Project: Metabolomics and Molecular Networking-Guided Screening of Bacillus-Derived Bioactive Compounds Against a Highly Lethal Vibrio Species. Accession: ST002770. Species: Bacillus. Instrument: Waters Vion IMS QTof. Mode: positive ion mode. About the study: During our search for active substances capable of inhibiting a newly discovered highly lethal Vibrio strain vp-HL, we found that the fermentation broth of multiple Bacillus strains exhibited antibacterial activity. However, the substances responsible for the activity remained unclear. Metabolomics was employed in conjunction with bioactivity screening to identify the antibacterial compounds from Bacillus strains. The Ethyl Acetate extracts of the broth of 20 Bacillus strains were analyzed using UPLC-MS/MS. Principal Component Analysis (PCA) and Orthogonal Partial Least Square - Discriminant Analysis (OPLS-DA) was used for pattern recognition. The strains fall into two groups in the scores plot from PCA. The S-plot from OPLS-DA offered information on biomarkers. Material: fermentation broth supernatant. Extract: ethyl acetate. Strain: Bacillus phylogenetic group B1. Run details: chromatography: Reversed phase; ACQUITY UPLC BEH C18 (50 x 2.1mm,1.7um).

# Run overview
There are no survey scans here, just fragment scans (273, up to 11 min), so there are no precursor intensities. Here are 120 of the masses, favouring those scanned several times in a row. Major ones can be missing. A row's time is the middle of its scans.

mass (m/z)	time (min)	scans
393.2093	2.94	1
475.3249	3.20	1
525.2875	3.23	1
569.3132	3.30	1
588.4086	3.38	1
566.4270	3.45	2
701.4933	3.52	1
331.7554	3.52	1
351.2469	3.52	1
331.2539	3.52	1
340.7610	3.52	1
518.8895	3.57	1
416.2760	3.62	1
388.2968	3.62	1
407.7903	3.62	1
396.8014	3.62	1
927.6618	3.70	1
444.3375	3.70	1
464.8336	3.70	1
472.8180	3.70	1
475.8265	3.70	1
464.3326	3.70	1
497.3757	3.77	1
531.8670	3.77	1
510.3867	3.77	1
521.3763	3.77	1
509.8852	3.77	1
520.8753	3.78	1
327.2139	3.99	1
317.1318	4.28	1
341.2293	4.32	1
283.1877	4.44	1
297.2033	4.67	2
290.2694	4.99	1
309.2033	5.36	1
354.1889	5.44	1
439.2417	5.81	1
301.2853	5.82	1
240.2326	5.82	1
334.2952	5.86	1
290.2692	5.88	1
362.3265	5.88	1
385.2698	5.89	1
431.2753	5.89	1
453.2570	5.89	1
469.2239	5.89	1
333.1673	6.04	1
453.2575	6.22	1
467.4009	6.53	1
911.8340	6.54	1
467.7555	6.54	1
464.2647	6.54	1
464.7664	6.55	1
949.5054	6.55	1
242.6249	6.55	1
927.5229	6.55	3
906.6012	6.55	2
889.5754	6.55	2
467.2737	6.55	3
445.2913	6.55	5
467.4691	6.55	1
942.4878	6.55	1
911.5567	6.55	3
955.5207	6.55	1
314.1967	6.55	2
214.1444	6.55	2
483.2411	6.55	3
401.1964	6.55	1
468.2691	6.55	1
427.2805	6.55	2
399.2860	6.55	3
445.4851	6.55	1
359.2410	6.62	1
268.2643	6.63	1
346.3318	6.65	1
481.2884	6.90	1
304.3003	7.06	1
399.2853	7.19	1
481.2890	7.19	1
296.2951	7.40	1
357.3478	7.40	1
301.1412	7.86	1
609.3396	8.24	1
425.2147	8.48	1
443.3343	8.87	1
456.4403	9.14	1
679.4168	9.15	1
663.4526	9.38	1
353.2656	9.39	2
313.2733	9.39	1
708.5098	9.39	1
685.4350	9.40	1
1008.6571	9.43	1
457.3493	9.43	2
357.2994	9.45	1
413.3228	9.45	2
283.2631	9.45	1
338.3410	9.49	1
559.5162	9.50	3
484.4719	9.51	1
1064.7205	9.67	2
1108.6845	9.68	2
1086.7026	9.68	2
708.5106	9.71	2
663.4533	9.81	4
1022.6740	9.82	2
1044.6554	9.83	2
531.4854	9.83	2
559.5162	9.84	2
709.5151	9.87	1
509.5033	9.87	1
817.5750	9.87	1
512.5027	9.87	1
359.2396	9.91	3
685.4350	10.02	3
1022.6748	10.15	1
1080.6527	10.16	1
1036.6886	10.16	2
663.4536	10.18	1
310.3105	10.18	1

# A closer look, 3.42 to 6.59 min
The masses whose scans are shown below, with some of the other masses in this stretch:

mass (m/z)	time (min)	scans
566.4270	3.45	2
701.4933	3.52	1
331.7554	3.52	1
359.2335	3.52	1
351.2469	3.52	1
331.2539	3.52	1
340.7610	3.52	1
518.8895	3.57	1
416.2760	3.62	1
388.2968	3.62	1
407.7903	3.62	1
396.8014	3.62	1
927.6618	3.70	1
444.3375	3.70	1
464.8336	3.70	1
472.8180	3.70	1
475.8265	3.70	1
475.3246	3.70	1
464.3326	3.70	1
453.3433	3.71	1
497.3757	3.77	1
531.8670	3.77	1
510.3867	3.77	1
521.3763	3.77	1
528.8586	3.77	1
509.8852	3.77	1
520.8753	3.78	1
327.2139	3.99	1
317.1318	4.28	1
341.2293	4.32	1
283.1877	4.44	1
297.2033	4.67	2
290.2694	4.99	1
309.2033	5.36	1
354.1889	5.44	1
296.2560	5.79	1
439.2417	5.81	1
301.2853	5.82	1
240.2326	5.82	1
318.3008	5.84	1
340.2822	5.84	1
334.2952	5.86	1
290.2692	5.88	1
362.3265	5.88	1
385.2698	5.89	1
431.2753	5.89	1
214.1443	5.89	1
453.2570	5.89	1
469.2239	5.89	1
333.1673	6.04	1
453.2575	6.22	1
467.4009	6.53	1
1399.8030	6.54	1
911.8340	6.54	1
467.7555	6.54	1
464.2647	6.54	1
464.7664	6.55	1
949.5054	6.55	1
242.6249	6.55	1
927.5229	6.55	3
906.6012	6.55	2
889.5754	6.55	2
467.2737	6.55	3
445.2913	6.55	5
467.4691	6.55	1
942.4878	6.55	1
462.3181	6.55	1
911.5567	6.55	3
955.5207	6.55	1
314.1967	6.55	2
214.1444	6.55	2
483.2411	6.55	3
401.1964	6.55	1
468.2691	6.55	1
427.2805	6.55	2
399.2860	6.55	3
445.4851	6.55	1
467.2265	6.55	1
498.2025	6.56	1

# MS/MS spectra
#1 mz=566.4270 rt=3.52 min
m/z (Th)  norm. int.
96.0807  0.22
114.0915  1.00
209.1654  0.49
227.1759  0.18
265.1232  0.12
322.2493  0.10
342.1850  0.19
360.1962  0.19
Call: [M+H]+ of C30H55N5O5; best candidate, uncertain: O=C1CCCCCNC(=O)CCCCCNC(=O)CCCCCNC(=O)CCCCCNC(=O)CCCCCN1. A better scan would help confirm this.
Structure candidates for C30H55N5O5 [M+H]+, most likely first: O=C1CCCCCNC(=O)CCCCCNC(=O)CCCCCNC(=O)CCCCCNC(=O)CCCCCN1 0.52; not listed 0.48

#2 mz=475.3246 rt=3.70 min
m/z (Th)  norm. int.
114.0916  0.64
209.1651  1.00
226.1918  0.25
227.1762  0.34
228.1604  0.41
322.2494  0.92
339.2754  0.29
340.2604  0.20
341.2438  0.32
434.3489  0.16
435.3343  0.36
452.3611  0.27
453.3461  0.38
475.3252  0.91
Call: Likely O=C1CCCCCNC(=O)CCCCCNC(=O)CCCCCNC(=O)CCCCCN1 (C24H44N4O4, [M+Na]+). Another ion of the same compound would help confirm this.

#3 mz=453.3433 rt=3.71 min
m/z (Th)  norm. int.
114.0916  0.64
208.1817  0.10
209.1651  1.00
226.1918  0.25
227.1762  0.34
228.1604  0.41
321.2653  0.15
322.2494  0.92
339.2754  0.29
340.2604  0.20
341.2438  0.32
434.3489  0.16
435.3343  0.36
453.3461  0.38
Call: Appears at about the same time as scan 2, and the two masses fit one molecule, C24H44N4O4, as [M+Na]+ there and [M+H]+ here. The ion is then C24H45N4O4+.

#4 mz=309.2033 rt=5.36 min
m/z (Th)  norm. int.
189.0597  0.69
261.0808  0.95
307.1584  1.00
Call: Ion formula probably C16H30NaO4+. Much of the strong signal is not assigned to this ion.

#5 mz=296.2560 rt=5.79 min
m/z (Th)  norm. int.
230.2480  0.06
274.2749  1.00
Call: Ion formula probably C16H35NNaO2+. Much of the strong signal is not assigned to this ion.

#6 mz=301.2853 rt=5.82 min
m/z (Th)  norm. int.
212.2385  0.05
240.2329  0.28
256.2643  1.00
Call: Neutral losses: CH3NO to 256.2643. C17H37N2O2+; most likely C17H36N2O2 as [M+H]+. No structure assigned.

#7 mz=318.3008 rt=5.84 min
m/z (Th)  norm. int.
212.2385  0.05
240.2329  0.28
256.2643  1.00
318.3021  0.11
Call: C18H40NO3+; most likely C18H39NO3 as [M+H]+. No structure assigned. Likely class: Organonitrogen compounds.

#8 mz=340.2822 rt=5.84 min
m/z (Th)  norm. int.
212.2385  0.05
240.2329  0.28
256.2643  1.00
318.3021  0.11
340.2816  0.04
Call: Appears at about the same time as scan 7, and together they fit one molecule, C18H39NO3, as [M+H]+ there and [M+Na]+ here. That would make the ion C18H39NNaO3+.

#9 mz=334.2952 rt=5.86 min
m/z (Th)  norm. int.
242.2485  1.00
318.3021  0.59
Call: The ion is C18H40NO4+. A better scan would help confirm this.

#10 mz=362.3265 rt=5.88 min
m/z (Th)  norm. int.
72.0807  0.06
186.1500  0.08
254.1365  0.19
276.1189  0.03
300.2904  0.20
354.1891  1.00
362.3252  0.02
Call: The ion is C20H44NO4+. A better scan would help confirm this. Much of the strong signal is not assigned to this ion.

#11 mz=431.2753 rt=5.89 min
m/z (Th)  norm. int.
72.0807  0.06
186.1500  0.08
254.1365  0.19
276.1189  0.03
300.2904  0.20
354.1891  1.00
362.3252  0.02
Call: By mass alone: 72.0807 C4H10N+. Tentative formulas, best first: C21H39N2O7+ 0.31. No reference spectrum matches.

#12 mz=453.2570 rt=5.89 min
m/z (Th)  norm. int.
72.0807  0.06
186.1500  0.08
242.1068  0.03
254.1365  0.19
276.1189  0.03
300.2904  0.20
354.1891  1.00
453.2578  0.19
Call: Ion formula probably C21H38N2NaO7+.

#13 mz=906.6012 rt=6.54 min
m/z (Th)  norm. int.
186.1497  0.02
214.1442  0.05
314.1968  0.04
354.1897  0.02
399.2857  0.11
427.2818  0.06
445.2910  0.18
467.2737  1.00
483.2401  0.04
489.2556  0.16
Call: C44H84N5O14+; most likely C22H40N2O7 as [2M+NH4]+. No structure assigned. Likely class: Peptidomimetics. Another ion of the same compound would help confirm this.

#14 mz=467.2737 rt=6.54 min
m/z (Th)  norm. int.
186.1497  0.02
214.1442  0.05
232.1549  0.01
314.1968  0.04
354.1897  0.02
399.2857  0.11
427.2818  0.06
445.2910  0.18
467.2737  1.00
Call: C22H40N2NaO7+; most likely C22H40N2O7 as [M+Na]+. No structure assigned. Likely class: Peptidomimetics. A better scan would help confirm this.

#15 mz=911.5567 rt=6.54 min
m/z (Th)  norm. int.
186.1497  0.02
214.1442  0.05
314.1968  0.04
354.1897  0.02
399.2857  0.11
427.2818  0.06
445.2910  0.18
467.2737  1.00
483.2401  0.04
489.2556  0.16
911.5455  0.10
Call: Elutes with scan 13, and the two masses fit one molecule, C22H40N2O7, as [2M+NH4]+ there and [2M+Na]+ here. So this ion is probably C44H80N4NaO14+.

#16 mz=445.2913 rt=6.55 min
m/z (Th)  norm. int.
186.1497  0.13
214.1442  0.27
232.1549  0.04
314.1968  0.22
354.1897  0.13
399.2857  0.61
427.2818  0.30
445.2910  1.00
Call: Comes out with scan 13, and the two masses fit one molecule, C22H40N2O7, as [2M+NH4]+ there and [M+H]+ here. So this ion is probably C22H41N2O7+.

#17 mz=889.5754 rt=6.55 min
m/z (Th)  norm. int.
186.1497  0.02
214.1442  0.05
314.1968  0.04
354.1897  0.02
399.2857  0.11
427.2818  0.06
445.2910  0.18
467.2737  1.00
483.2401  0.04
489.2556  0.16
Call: Elutes with scan 14, and together they fit one molecule, C22H40N2O7, as [M+Na]+ there and [2M+H]+ here. So this ion is probably C44H81N4O14+.

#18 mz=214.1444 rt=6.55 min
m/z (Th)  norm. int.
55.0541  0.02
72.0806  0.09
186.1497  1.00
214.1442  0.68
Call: Neutral losses: CO to 186.1497. Ion formula probably C11H20NO3+. A better scan would help confirm this.

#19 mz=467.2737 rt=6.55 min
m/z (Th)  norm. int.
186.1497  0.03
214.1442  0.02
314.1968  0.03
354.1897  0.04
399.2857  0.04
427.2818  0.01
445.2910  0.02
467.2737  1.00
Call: C22H40N2NaO7+; most likely C22H40N2O7 as [M+Na]+. No structure assigned. A better scan would help confirm this.

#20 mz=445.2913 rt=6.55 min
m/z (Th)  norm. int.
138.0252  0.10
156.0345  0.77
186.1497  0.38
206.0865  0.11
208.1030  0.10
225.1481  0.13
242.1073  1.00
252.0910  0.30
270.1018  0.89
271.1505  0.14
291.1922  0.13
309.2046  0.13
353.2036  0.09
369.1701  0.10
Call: Elutes with scan 13, and the two masses fit one molecule, C22H40N2O7, as [2M+NH4]+ there and [M+H]+ here. The ion is then C22H41N2O7+.

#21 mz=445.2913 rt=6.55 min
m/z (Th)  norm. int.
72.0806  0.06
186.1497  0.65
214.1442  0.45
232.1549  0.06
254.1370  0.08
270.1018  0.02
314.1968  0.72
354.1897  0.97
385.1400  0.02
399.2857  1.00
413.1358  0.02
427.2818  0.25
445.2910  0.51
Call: Comes out with scan 13, and the two masses fit one molecule, C22H40N2O7, as [2M+NH4]+ there and [M+H]+ here. The ion is then C22H41N2O7+.

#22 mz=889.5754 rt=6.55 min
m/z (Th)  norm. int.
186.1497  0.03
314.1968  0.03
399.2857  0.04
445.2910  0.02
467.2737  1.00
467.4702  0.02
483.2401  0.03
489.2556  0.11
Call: Appears at about the same time as scan 14, and the two masses fit one molecule, C22H40N2O7, as [M+Na]+ there and [2M+H]+ here. That would make the ion C44H81N4O14+.

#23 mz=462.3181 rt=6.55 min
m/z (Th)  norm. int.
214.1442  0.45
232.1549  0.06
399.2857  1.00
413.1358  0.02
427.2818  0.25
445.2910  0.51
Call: Appears at about the same time as scan 13, and the two masses fit one molecule, C22H40N2O7, as [2M+NH4]+ there and [M+NH4]+ here. The ion is then C22H44N3O7+.

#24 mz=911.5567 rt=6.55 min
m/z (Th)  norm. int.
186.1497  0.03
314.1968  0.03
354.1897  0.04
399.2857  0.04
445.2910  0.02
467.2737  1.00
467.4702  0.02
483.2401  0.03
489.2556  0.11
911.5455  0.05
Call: Elutes with scan 13, and together they fit one molecule, C22H40N2O7, as [2M+NH4]+ there and [2M+Na]+ here. The ion is then C44H80N4NaO14+.

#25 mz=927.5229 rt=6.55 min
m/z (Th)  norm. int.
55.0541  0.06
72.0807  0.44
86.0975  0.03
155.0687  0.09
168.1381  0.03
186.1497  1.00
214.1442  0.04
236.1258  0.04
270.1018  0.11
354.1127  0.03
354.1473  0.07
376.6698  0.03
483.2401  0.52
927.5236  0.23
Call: By mass alone: 72.0807 C4H10N+, 55.0541 C4H7+. No confident formula. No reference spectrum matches.

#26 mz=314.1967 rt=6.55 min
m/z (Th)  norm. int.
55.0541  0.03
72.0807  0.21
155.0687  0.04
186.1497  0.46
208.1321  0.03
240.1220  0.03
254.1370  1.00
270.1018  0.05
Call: Ion formula probably C16H28NO5+. A better scan would help confirm this.

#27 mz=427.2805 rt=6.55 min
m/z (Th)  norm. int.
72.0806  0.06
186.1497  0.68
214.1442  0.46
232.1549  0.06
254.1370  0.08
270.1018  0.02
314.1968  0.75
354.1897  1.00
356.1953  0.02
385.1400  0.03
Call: Elutes with scan 13, and together they fit one molecule, C22H40N2O7, as [2M+NH4]+ there and [M+H-H2O]+ here. So this ion is probably C22H39N2O6+.

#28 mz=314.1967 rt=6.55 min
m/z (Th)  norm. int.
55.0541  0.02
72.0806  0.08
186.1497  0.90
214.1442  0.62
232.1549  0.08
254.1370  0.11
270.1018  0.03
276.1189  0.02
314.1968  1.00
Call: Ion formula probably C16H28NO5+.
Structure candidates for C16H27NO5 [M+H]+, most likely first: CC(C)CC1OC(=O)C(C(C)C)OC(=O)C(C(C)C)NC1=O (in silico) 0.12; not listed 0.88

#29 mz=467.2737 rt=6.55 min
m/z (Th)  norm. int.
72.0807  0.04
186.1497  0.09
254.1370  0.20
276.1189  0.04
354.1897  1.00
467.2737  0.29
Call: C22H40N2NaO7+; most likely C22H40N2O7 as [M+Na]+. No structure assigned. Likely class: Peptidomimetics.

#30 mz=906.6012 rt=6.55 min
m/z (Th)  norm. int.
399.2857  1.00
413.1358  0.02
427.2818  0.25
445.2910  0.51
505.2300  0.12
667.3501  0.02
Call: C44H84N5O14+; most likely C22H40N2O7 as [2M+NH4]+. No structure assigned. Likely class: Peptidomimetics. Another ion of the same compound would help confirm this.

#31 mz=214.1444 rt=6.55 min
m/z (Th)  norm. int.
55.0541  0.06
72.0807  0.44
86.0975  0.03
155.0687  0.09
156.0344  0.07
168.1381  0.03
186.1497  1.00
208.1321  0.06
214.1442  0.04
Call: Neutral losses: CO to 186.1497. The ion is C11H20NO3+. A better scan would help confirm this.

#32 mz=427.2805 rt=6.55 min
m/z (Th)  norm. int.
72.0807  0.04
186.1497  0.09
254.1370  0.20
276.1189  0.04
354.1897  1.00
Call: Comes out with scan 13, and together they fit one molecule, C22H40N2O7, as [2M+NH4]+ there and [M+H-H2O]+ here. The ion is then C22H39N2O6+.

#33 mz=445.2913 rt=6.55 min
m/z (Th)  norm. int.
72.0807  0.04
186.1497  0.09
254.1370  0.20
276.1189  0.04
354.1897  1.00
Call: Elutes with scan 13, and the two masses fit one molecule, C22H40N2O7, as [2M+NH4]+ there and [M+H]+ here. The ion is then C22H41N2O7+.

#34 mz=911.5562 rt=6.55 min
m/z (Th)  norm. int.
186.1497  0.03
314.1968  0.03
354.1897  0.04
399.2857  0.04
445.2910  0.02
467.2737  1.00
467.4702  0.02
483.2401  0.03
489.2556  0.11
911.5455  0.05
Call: Appears at about the same time as scan 13, and together they fit one molecule, C22H40N2O7, as [2M+NH4]+ there and [2M+Na]+ here. The ion is then C44H80N4NaO14+.

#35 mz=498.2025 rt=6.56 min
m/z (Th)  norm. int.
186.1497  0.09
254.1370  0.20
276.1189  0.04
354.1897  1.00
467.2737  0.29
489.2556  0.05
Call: Tentative formulas, best first: C20H38NO9P2+ 0.17. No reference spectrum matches.

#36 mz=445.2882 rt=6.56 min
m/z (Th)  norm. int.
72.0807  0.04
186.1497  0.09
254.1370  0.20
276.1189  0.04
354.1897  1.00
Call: Appears at about the same time as scan 13, and together they fit one molecule, C22H40N2O7, as [2M+NH4]+ there and [M+H]+ here. That would make the ion C22H41N2O7+.

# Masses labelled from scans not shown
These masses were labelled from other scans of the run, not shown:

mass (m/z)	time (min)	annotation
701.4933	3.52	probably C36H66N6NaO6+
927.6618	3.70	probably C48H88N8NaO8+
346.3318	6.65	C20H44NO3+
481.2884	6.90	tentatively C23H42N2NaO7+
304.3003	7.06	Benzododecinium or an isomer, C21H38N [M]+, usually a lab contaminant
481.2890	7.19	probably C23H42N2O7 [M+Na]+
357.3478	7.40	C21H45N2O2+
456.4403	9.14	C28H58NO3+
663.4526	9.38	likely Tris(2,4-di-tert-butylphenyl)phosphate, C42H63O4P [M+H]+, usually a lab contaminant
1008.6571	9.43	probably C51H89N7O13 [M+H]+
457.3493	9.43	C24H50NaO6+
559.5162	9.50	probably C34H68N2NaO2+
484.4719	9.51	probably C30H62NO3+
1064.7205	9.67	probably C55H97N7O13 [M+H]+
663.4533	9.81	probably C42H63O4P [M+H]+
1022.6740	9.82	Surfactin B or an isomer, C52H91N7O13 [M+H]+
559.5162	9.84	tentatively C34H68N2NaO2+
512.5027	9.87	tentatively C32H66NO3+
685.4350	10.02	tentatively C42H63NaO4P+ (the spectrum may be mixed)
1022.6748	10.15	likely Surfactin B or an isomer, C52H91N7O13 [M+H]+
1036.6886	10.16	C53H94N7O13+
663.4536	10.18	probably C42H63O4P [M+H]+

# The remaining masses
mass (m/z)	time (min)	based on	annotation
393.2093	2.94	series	likely an ethoxylated polymer, one of a series with steps of C2H4O
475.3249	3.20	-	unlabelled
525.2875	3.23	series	likely an ethoxylated polymer, one of a series with steps of C2H4O
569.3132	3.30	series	likely an ethoxylated polymer, one of a series with steps of C2H4O
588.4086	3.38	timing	probably [M+Na]+ of the molecule that gives 566.4270 (C30H55N5O5), usually a lab contaminant
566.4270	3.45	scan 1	tentatively O=C1CCCCCNC(=O)CCCCCNC(=O)CCCCCNC(=O)CCCCCNC(=O)CCCCCN1, C30H55N5O5 [M+H]+, usually a lab contaminant
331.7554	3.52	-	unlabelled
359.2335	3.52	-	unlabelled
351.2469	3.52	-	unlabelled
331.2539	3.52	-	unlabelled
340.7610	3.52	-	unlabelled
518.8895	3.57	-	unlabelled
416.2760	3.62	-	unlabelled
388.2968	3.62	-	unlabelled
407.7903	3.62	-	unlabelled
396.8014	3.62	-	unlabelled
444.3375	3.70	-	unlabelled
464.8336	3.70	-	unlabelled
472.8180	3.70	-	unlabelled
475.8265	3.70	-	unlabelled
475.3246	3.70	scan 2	likely O=C1CCCCCNC(=O)CCCCCNC(=O)CCCCCNC(=O)CCCCCN1, C24H44N4O4 [M+Na]+, usually a lab contaminant
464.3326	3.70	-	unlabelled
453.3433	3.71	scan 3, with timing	probably [M+H]+ of the molecule that gives 475.3246 (likely O=C1CCCCCNC(=O)CCCCCNC(=O)CCCCCNC(=O)CCCCCN1), usually a lab contaminant
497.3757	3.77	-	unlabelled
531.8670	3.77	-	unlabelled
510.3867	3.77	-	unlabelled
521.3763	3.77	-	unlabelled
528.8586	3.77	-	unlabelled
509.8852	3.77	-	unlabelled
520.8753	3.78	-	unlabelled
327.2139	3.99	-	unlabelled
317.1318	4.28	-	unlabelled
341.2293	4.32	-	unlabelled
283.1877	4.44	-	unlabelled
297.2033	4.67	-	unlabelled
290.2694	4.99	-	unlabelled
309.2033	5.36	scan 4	tentatively C16H30NaO4+ (the spectrum may be mixed)
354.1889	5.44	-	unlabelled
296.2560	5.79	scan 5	tentatively C16H35NNaO2+ (the spectrum may be mixed)
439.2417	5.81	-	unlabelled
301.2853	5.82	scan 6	probably C17H36N2O2 [M+H]+
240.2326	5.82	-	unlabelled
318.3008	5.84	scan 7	probably C18H39NO3 [M+H]+
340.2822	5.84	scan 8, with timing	probably [M+Na]+ of the molecule that gives 318.3008 (C18H39NO3)
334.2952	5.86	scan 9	probably C18H40NO4+
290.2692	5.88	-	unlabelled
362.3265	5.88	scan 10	probably C20H44NO4+ (the spectrum may be mixed)
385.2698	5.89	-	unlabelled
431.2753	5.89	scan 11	unlabelled
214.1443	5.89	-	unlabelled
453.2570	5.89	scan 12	tentatively C21H38N2NaO7+
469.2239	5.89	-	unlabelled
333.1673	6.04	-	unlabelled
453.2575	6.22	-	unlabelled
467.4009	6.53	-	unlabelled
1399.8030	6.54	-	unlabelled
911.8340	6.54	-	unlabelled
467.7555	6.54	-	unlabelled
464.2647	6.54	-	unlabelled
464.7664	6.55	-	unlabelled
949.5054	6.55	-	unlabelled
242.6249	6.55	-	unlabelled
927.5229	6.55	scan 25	unlabelled
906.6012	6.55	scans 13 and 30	probably C22H40N2O7 [2M+NH4]+
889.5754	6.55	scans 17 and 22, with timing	probably [2M+H]+ of the molecule that gives 467.2737 (C22H40N2O7)
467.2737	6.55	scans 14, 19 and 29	probably C22H40N2O7 [M+Na]+
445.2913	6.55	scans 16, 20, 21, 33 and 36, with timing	probably [M+H]+ of the molecule that gives 467.2737 (C22H40N2O7)
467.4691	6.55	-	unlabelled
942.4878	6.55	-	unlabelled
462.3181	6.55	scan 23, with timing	probably [M+NH4]+ of the molecule that gives 467.2737 (C22H40N2O7)
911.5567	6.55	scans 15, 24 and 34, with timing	probably [2M+Na]+ of the molecule that gives 467.2737 (C22H40N2O7)
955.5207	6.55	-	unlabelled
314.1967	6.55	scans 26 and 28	tentatively C16H28NO5+
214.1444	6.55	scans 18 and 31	tentatively C11H20NO3+
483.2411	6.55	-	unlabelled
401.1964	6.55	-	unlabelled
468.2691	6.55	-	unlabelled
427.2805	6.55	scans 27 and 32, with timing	probably [M+H-H2O]+ of the molecule that gives 906.6012 (C22H40N2O7)
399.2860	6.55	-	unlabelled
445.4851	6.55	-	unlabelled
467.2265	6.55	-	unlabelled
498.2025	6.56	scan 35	unlabelled
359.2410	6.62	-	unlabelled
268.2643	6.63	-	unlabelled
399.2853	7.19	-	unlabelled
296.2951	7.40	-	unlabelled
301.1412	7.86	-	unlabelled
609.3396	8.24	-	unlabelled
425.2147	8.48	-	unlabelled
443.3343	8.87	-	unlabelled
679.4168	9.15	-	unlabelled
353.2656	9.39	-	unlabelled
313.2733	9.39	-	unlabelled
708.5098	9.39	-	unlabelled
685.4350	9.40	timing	probably [M+Na]+ of the molecule that gives 663.4526 (likely Tris(2,4-di-tert-butylphenyl)phosphate), usually a lab contaminant
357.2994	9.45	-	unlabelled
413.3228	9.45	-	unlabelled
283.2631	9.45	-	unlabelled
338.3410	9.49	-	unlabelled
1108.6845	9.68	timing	probably [M+2Na-H]+ of the molecule that gives 1064.7205 (C55H97N7O13)
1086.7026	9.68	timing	probably [M+Na]+ of the molecule that gives 1064.7205 (C55H97N7O13)
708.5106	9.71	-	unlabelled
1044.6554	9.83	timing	probably [M+Na]+ of the molecule that gives 1022.6740 (Surfactin B or an isomer)
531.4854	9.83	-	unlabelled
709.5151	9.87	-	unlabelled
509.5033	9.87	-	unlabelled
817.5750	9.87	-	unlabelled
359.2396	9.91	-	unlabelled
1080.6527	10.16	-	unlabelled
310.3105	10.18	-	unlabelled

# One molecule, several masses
- At 3.45 min, 2 masses probably come from one molecule, tentatively O=C1CCCCCNC(=O)CCCCCNC(=O)CCCCCNC(=O)CCCCCNC(=O)CCCCCN1 (C30H55N5O5), usually a lab contaminant: 566.4270 [M+H]+ and 588.4086 [M+Na]+.
- At 3.70 min, 2 masses probably come from one molecule, likely O=C1CCCCCNC(=O)CCCCCNC(=O)CCCCCNC(=O)CCCCCN1 (C24H44N4O4), usually a lab contaminant: 475.3246 [M+Na]+ and 453.3433 [M+H]+.
- At 5.84 min, 2 masses probably come from one molecule, C18H39NO3: 318.3008 [M+H]+ and 340.2822 [M+Na]+.
- At 6.55 min, 2 masses probably come from one molecule, C22H40N2O7: 906.6012 [2M+NH4]+ and 427.2805 [M+H-H2O]+.
- At 6.55 min, 5 masses probably come from one molecule, C22H40N2O7: 467.2737 [M+Na]+, 445.2913 [M+H]+, 462.3181 [M+NH4]+, 889.5754 [2M+H]+ and 911.5567 [2M+Na]+.
- At 9.38 min, 2 masses probably come from one molecule, likely Tris(2,4-di-tert-butylphenyl)phosphate (C42H63O4P), usually a lab contaminant: 663.4526 [M+H]+ and 685.4350 [M+Na]+.
- At 9.67 min, 3 masses probably come from one molecule, C55H97N7O13: 1064.7205 [M+H]+, 1086.7026 [M+Na]+ and 1108.6845 [M+2Na-H]+.
- At 9.82 min, 2 masses probably come from one molecule, Surfactin B or an isomer (C52H91N7O13): 1022.6740 [M+H]+ and 1044.6554 [M+Na]+.